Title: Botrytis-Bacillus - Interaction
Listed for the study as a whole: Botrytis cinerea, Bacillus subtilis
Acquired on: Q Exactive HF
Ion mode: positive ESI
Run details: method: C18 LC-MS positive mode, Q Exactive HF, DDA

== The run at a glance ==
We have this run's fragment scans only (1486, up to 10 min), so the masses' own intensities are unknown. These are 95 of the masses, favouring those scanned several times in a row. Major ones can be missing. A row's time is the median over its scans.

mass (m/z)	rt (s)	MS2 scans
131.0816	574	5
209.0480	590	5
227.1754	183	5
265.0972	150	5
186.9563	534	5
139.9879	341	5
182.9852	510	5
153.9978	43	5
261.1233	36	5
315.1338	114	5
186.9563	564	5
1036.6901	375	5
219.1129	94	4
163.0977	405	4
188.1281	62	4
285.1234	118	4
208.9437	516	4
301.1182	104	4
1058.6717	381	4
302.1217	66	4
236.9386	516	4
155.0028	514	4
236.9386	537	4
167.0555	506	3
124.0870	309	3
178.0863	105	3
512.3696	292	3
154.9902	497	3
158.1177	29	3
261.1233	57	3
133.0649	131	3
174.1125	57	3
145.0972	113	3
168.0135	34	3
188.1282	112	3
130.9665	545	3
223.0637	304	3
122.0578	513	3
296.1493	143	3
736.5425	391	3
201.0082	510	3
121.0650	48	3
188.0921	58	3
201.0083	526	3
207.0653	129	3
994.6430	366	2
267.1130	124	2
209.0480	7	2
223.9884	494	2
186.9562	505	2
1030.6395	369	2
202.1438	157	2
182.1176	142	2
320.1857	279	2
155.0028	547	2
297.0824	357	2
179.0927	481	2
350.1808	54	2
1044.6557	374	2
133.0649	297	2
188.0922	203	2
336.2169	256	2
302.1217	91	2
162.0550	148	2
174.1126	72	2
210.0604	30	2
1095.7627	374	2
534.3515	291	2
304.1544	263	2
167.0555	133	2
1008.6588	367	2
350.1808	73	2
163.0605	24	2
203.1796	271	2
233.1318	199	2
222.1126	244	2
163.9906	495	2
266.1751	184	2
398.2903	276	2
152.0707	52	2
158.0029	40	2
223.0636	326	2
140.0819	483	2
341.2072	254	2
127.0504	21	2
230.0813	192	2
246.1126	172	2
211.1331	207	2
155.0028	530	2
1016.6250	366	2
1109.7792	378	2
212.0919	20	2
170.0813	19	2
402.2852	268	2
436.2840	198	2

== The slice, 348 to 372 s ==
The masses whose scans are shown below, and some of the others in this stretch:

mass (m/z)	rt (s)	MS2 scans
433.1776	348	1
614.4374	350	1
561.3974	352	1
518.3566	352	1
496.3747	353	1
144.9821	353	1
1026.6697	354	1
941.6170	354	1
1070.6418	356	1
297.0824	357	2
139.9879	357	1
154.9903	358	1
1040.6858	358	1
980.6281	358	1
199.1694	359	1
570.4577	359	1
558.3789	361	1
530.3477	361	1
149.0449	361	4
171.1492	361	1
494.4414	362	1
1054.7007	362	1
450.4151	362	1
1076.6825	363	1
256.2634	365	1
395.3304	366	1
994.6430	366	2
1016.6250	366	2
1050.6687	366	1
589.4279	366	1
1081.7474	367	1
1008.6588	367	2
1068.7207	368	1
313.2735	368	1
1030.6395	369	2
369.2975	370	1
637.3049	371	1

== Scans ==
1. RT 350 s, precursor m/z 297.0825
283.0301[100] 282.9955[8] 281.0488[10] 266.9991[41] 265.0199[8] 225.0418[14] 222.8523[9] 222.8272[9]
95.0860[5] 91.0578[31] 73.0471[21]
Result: Probably not a sample metabolite as such: iron adduct ion, FeC10H25O4S+. Confidence 0.68.

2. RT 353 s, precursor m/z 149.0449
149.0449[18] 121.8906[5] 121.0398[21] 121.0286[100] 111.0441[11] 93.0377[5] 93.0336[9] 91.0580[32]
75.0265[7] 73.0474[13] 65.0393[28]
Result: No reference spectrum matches. No formula scored well. Low-mass fragments fit 111.0441 C6H7O2+.

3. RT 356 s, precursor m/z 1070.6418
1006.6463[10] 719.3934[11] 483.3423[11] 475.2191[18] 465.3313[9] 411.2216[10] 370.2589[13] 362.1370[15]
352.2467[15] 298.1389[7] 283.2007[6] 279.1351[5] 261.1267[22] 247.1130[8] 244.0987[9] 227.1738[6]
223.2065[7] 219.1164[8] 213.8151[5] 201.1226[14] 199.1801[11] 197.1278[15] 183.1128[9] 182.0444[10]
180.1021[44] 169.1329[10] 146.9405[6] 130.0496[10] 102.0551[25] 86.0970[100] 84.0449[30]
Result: Assigned ions: 86.0970 C5H12N+, 84.0449 C4H6NO+. C52H92N7O14S+; most likely C52H91N7O14S as [M+H]+. No structure assigned. Confidence 0.79.

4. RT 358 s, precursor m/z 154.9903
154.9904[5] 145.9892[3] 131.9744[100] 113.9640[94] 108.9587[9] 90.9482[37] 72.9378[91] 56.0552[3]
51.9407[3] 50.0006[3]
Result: Likely inorganic or metal-containing ion. Confidence 0.80.

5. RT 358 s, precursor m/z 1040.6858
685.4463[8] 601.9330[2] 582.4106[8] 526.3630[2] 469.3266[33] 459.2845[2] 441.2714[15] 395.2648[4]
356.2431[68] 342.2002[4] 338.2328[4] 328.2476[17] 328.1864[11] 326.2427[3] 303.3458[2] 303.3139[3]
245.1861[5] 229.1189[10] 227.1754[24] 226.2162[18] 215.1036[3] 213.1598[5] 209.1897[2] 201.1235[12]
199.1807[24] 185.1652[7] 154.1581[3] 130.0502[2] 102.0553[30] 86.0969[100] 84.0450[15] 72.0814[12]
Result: Peaks explained: 356.2431 C19H34NO5+, 86.0969 C5H12N+. C52H94N7O14+; most likely C52H93N7O14 as [M+H]+. No structure assigned. Confidence 0.91. Likely class: Carboxylic acids and derivatives.
Candidates for C52H93N7O14 [M+H]+, with the chance of each: CC(C)CCCCCCCCC(O)CC(=O)NC(CCC(=O)O)C(=O)NC(CC(C)C)C(=O)NC(CC(C)C)C(=O)NC(C(=O)NC(CC(=O)O)C(=O)NC(CC(C)C)C(=O)NC(CC(C)C)C(=O)O)C(C)C 0.14 | Gageostatin A, CCC(C)CCCCCCCC(O)CC(=O)NC(CCC(=O)O)C(=O)NC(CC(C)C)C(=O)NC(CC(C)C)C(=O)NC(C(=O)NC(CC(=O)O)C(=O)NC(CC(C)C)C(=O)NC(CC(C)C)C(=O)O)C(C)C 0.08 | CCCCCCCCCCCC(O)CC(=O)NC(CCC(=O)O)C(=O)NC(CC(C)C)C(=O)NC(CC(C)C)C(=O)NC(C(=O)NC(CC(=O)O)C(=O)NC(CC(C)C)C(=O)NC(CC(C)C)C(=O)O)C(C)C 0.07 | none of these 0.71

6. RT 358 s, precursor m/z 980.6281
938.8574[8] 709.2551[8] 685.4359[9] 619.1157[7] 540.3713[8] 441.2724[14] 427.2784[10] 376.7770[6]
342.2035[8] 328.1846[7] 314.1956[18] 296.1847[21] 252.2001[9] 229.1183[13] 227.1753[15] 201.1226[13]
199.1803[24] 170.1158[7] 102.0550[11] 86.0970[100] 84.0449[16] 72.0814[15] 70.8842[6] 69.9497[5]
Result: Peaks explained: 199.1803 C11H23N2O+, 86.0970 C5H12N+, 84.0449 C4H6NO+. C49H86N7O13+; most likely C49H85N7O13 as [M+H]+. No structure assigned. Confidence 0.92. Likely class: Peptidomimetics.
Candidates for C49H85N7O13 [M+H]+, with the chance of each: CC(C)CCCCCC1CC(=O)NC(CCC(=O)O)C(=O)NC(CC(C)C)C(=O)NC(CC(C)C)C(=O)NC(C(C)C)C(=O)NC(CC(=O)O)C(=O)NC(CC(C)C)C(=O)NC(CC(C)C)C(=O)O1 (in silico) 0.09 | CCCCCCCCC1CC(=O)NC(CCC(=O)O)C(=O)NC(CC(C)C)C(=O)NC(CC(C)C)C(=O)NC(C(C)C)C(=O)NC(CC(=O)O)C(=O)NC(CC(C)C)C(=O)NC(CC(C)C)C(=O)O1 (in silico) 0.05 | CC(C)CCCCCCC1CC(=O)NC(CCC(=O)O)C(=O)NC(CC(C)C)C(=O)NC(CC(C)C)C(=O)NC(C(C)C)C(=O)NC(CC(=O)O)C(=O)NC(CC(C)C)C(=O)NC(C(C)C)C(=O)O1 0.05 | none of these 0.81

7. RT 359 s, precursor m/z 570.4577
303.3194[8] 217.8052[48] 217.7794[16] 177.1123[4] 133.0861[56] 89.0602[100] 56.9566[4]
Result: Assigned product ions: 177.1123 C8H17O4+, 133.0861 C6H13O3+, 89.0602 C4H9O2+. C29H64NO9+; most likely C29H60O9 as [M+NH4]+. No structure assigned. Confidence 0.88. Likely class: Organooxygen compounds.

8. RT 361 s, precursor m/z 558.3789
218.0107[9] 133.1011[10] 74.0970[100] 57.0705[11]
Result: Best ion formula, uncertain: C33H52NO6+. This scan alone may not settle the call. Confidence 0.70.

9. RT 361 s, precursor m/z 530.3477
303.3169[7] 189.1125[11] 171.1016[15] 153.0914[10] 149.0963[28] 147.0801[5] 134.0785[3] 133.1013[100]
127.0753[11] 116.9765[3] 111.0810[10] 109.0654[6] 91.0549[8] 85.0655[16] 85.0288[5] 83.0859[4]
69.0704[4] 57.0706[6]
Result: Peaks explained: 149.0963 C10H13O+, 133.1013 C10H13+. Ion formula C31H48NO6+; adduct and structure open. Confidence 0.97. Likely class: Benzene and substituted derivatives.

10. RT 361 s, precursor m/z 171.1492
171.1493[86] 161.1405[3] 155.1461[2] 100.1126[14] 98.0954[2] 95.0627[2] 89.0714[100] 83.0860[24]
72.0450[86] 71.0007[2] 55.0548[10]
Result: C9H19N2O+; most likely C9H18N2O as [M+H]+. No structure assigned. Confidence 0.89.
Candidates for C9H18N2O [M+H]+, with the chance of each: 3-Cyclohexyl-1,1-dimethylurea, CN(C)C(=O)NC1CCCCC1 0.28 | none of these 0.72

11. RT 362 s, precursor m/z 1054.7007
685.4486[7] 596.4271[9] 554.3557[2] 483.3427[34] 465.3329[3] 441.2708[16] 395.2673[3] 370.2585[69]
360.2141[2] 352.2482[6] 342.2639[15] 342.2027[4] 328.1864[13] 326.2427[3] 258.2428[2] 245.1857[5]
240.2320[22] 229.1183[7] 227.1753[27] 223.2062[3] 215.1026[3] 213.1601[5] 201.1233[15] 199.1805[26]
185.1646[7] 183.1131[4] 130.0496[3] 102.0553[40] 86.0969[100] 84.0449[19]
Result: Assigned product ions: 370.2585 C20H36NO5+, 86.0969 C5H12N+. Tentatively CCC(C)CCCCCCCCC(O)CC(=O)NC(CCC(=O)O)C(=O)NC(CC(C)C)C(=O)NC(CC(C)C)C(=O)NC(C(=O)NC(CC(=O)O)C(=O)NC(CC(C)C)C(=O)NC(CC(C)C)C(=O)O)C(C)C or a related isomer (C53H95N7O14, [M+H]+). Confidence 0.52. Likely class: Carboxylic acids and derivatives.
Candidates for C53H95N7O14 [M+H]+, with the chance of each: CCC(C)CCCCCCCCC(O)CC(=O)NC(CCC(=O)O)C(=O)NC(CC(C)C)C(=O)NC(CC(C)C)C(=O)NC(C(=O)NC(CC(=O)O)C(=O)NC(CC(C)C)C(=O)NC(CC(C)C)C(=O)O)C(C)C 0.19 | CC(C)CCCCCCCCCC(O)CC(=O)NC(CCC(=O)O)C(=O)NC(CC(C)C)C(=O)NC(CC(C)C)C(=O)NC(C(=O)NC(CC(=O)O)C(=O)NC(CC(C)C)C(=O)NC(CC(C)C)C(=O)O)C(C)C 0.12 | Gageostatin B, CCC(C)CC(C)CCCCCC(O)CC(=O)NC(CCC(=O)O)C(=O)NC(CC(C)C)C(=O)NC(CC(C)C)C(=O)NC(C(=O)NC(CC(=O)O)C(=O)NC(CC(C)C)C(=O)NC(CC(C)C)C(=O)O)C(C)C 0.05 | none of these 0.64

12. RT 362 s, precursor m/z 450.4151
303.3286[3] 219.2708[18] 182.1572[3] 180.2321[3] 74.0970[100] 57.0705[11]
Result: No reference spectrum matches. No formula scored well. Low-mass fragments fit 74.0970 C4H12N+, 57.0705 C4H9+.

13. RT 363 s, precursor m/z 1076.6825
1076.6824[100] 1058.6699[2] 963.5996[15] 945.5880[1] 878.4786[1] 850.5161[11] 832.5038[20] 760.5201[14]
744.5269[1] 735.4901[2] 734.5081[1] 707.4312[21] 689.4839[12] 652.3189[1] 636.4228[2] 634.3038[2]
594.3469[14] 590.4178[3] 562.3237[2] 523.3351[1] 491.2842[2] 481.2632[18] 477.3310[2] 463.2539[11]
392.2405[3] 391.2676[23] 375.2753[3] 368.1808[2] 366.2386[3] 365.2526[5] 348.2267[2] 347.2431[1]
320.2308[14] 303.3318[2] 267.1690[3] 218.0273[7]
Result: Comes out with scan 11, and together they fit one molecule, C53H95N7O14, as [M+H]+ there and [M+Na]+ here. So this ion is probably C53H95N7NaO14+.
Candidates for C53H95N7O14 [M+Na]+, with the chance of each: CC(C)CCCCCCCCCC(O)CC(=O)NC(CCC(=O)O)C(=O)NC(CC(C)C)C(=O)NC(CC(C)C)C(=O)NC(C(=O)NC(CC(=O)O)C(=O)NC(CC(C)C)C(=O)NC(CC(C)C)C(=O)O)C(C)C 0.14 | CCC(C)CCCCCCCCC(O)CC(=O)NC(CCC(=O)O)C(=O)NC(CC(C)C)C(=O)NC(CC(C)C)C(=O)NC(C(=O)NC(CC(=O)O)C(=O)NC(CC(C)C)C(=O)NC(CC(C)C)C(=O)O)C(C)C 0.13 | Gageostatin B, CCC(C)CC(C)CCCCCC(O)CC(=O)NC(CCC(=O)O)C(=O)NC(CC(C)C)C(=O)NC(CC(C)C)C(=O)NC(C(=O)NC(CC(=O)O)C(=O)NC(CC(C)C)C(=O)NC(CC(C)C)C(=O)O)C(C)C 0.03 | none of these 0.70

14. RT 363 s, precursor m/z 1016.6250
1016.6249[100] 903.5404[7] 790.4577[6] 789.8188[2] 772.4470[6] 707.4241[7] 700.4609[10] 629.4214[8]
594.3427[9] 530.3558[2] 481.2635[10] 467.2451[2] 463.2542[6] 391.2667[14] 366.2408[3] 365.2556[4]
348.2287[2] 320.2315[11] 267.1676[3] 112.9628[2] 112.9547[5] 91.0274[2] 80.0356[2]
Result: Assigned ions: 903.5404 C44H76N6NaO12+, 391.2667 C16H35N6O5+, 320.2315 C16H31N3NaO2+. Tentatively Lipopeptide NO, CC(C)CCCCCCC1CC(=O)NC(CCC(=O)O)C(=O)NC(CC(C)C)C(=O)NC(CC(C)C)C(=O)NC(C(C)C)C(=O)NC(CC(=O)O)C(=O)NC(CC(C)C)C(=O)NC(CC(C)C)C(=O)O1 or a related isomer (C50H87N7O13, [M+Na]+). Confidence 0.53. Likely class: Peptidomimetics.
Candidates for C50H87N7O13 [M+Na]+, with the chance of each: Lipopeptide NO, CC(C)CCCCCCC1CC(=O)NC(CCC(=O)O)C(=O)NC(CC(C)C)C(=O)NC(CC(C)C)C(=O)NC(C(C)C)C(=O)NC(CC(=O)O)C(=O)NC(CC(C)C)C(=O)NC(CC(C)C)C(=O)O1 0.16 | CCCCCCCCCC1CC(=O)NC(CCC(=O)O)C(=O)NC(CC(C)C)C(=O)NC(CC(C)C)C(=O)NC(C(C)C)C(=O)NC(CC(=O)O)C(=O)NC(CC(C)C)C(=O)NC(CC(C)C)C(=O)O1 0.09 | CCC(C)C1NC(=O)C(CC(C)C)NC(=O)C(CC(=O)O)NC(=O)C(C(C)C)NC(=O)C(CC(C)C)NC(=O)C(CC(C)C)NC(=O)C(CCC(=O)O)NC(=O)CC(CCCCCCC(C)C)OC1=O (in silico) 0.03 | none of these 0.72

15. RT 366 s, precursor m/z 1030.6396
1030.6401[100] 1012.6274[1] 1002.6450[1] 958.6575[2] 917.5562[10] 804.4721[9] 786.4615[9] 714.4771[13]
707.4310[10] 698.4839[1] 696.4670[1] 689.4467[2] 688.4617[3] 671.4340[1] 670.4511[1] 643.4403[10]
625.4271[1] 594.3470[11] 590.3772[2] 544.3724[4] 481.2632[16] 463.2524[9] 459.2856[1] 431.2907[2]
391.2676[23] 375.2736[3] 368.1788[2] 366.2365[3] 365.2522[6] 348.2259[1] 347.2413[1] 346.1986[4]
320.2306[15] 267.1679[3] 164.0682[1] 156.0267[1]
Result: Fragment formulas: 917.5562 C45H78N6NaO12+, 267.1679 C12H24N2NaO3+. C51H89N7NaO13+; most likely C51H89N7O13 as [M+Na]+. No structure assigned. Confidence 0.95.
Candidates for C51H89N7O13 [M+Na]+, with the chance of each: Surfactin A, CC(C)CCCCCCCC1CC(=O)NC(CCC(=O)O)C(=O)NC(CC(C)C)C(=O)NC(CC(C)C)C(=O)NC(C(C)C)C(=O)NC(CC(=O)O)C(=O)NC(CC(C)C)C(=O)NC(CC(C)C)C(=O)O1 0.18 | CCC(C)C1NC(=O)C(CC(C)C)NC(=O)C(CC(=O)O)NC(=O)C(C(C)C)NC(=O)C(CC(C)C)NC(=O)C(CC(C)C)NC(=O)C(CCC(=O)O)NC(=O)CC(CCCCCCCC(C)C)OC1=O 0.12 | CCC(C)CCCCCCC1CC(=O)NC(CCC(=O)O)C(=O)NC(CC(C)C)C(=O)NC(CC(C)C)C(=O)NC(C(C)C)C(=O)NC(CC(=O)O)C(=O)NC(CC(C)C)C(=O)NC(C(C)CC)C(=O)O1 0.11 | Gageostatin C, CCC(C)CC(C)CCCC=CC(=O)NC(CCC(=O)O)C(=O)NC(CC(C)C)C(=O)NC(CC(C)C)C(=O)NC(C(=O)NC(CC(=O)O)C(=O)NC(CC(C)C)C(=O)NC(CC(C)C)C(=O)O)C(C)C 0.11 | CCC(C)CCCCCCC1CC(=O)NC(CCC(=O)O)C(=O)NC(CC(C)C)C(=O)NC(CC(C)C)C(=O)NC(C(C)C)C(=O)NC(CC(=O)O)C(=O)NC(CC(C)C)C(=O)NC(CC(C)C)C(=O)O1 0.07 | none of these 0.41

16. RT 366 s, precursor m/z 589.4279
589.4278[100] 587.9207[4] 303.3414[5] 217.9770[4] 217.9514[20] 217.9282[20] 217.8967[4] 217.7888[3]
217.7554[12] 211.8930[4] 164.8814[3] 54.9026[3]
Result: Best ion formula, uncertain: C30H62NaO9+. Another ion of the same compound would help confirm this.

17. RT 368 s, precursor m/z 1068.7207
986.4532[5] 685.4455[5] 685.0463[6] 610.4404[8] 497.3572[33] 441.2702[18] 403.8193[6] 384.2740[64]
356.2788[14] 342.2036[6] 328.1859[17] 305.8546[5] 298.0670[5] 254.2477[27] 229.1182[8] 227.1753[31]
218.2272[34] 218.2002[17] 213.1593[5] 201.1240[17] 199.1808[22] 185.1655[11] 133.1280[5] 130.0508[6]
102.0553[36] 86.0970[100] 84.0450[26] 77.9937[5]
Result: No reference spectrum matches. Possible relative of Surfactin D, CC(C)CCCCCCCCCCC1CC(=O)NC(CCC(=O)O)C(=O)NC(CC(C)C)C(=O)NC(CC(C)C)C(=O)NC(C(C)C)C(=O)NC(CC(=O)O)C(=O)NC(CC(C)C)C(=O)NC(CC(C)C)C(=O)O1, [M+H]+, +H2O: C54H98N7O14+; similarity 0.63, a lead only. No formula scored well. Low-mass fragments fit 102.0553 C4H8NO2+, 86.0970 C5H12N+, 84.0450 C4H6NO+. Often a marker: 86.0970 (leucine or isoleucine immonium), 84.0450 (glutamate or glutamine fragment); isomers are possible.

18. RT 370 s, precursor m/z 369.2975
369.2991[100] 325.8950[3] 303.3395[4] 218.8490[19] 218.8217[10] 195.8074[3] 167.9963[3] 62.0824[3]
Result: Ion formula C20H42NaO4+; adduct and structure open. Another ion of the same compound would help confirm this.

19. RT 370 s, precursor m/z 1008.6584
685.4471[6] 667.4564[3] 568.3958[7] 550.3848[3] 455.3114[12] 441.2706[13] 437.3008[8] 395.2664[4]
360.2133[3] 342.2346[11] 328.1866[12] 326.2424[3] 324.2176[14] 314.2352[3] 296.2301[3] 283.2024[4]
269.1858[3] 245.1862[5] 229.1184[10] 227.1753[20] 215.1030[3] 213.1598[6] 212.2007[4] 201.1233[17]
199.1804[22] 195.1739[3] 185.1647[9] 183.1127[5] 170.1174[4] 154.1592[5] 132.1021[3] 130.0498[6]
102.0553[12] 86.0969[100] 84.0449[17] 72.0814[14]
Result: Comes out with scan 15, and together they fit one molecule, C51H89N7O13, as [M+Na]+ there and [M+H]+ here. The ion is then C51H90N7O13+.

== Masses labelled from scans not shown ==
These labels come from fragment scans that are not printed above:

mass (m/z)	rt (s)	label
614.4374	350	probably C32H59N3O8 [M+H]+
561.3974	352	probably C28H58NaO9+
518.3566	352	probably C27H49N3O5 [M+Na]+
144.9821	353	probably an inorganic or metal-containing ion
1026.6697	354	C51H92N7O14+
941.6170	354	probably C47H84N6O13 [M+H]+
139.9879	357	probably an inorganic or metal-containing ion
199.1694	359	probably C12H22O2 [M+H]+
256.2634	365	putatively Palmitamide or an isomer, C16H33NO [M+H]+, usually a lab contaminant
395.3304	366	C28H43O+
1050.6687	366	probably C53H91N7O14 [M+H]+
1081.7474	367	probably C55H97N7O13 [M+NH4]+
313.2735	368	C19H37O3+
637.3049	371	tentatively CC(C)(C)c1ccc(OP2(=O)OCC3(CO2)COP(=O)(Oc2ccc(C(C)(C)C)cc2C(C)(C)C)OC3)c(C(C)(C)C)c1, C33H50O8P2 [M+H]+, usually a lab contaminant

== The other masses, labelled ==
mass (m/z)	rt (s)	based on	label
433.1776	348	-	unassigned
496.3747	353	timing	probably [M+H]+ of the molecule that gives 518.3566 (C27H49N3O5)
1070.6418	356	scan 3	probably C52H91N7O14S [M+H]+
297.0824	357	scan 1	probably an iron adduct ion
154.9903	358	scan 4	probably an inorganic or metal-containing ion
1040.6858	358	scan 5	probably C52H93N7O14 [M+H]+
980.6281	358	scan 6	probably C49H85N7O13 [M+H]+
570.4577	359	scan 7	probably C29H60O9 [M+NH4]+
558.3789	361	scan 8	tentatively C33H52NO6+
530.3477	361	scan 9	C31H48NO6+
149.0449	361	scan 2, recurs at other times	unassigned (perhaps background, or a peak's tail)
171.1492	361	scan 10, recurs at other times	probably C9H18N2O [M+H]+ (perhaps background, or a peak's tail)
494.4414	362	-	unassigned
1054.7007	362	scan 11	tentatively CCC(C)CCCCCCCCC(O)CC(=O)NC(CCC(=O)O)C(=O)NC(CC(C)C)C(=O)NC(CC(C)C)C(=O)NC(C(=O)NC(CC(=O)O)C(=O)NC(CC(C)C)C(=O)NC(CC(C)C)C(=O)O)C(C)C or an isomer, C53H95N7O14 [M+H]+
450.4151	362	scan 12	unassigned
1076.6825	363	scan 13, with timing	probably [M+Na]+ of the molecule that gives 1054.7007 (C53H95N7O14)
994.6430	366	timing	probably [M+H]+ of the molecule that gives 1016.6250 (tentatively Lipopeptide NO or an isomer)
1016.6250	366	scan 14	tentatively Lipopeptide NO or an isomer, C50H87N7O13 [M+Na]+
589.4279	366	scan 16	tentatively C30H62NaO9+
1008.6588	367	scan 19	probably C51H89N7O13 [M+H]+
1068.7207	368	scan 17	unassigned
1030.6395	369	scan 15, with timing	probably [M+Na]+ of the molecule that gives 1008.6588 (C51H89N7O13)
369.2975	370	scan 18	probably C20H42NaO4+

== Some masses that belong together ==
- At 352 s, 2 masses probably come from one molecule, C27H49N3O5: 518.3566 [M+Na]+ and 496.3747 [M+H]+.
- At 362 s, 2 masses probably come from one molecule, tentatively CCC(C)CCCCCCCCC(O)CC(=O)NC(CCC(=O)O)C(=O)NC(CC(C)C)C(=O)NC(CC(C)C)C(=O)NC(C(=O)NC(CC(=O)O)C(=O)NC(CC(C)C)C(=O)NC(CC(C)C)C(=O)O)C(C)C or an isomer (C53H95N7O14): 1054.7007 [M+H]+ and 1076.6825 [M+Na]+.
- At 366 s, 2 masses probably come from one molecule, tentatively Lipopeptide NO or an isomer (C50H87N7O13): 1016.6250 [M+Na]+ and 994.6430 [M+H]+.
- At 367 s, 2 masses probably come from one molecule, C51H89N7O13: 1008.6588 [M+H]+ and 1030.6395 [M+Na]+.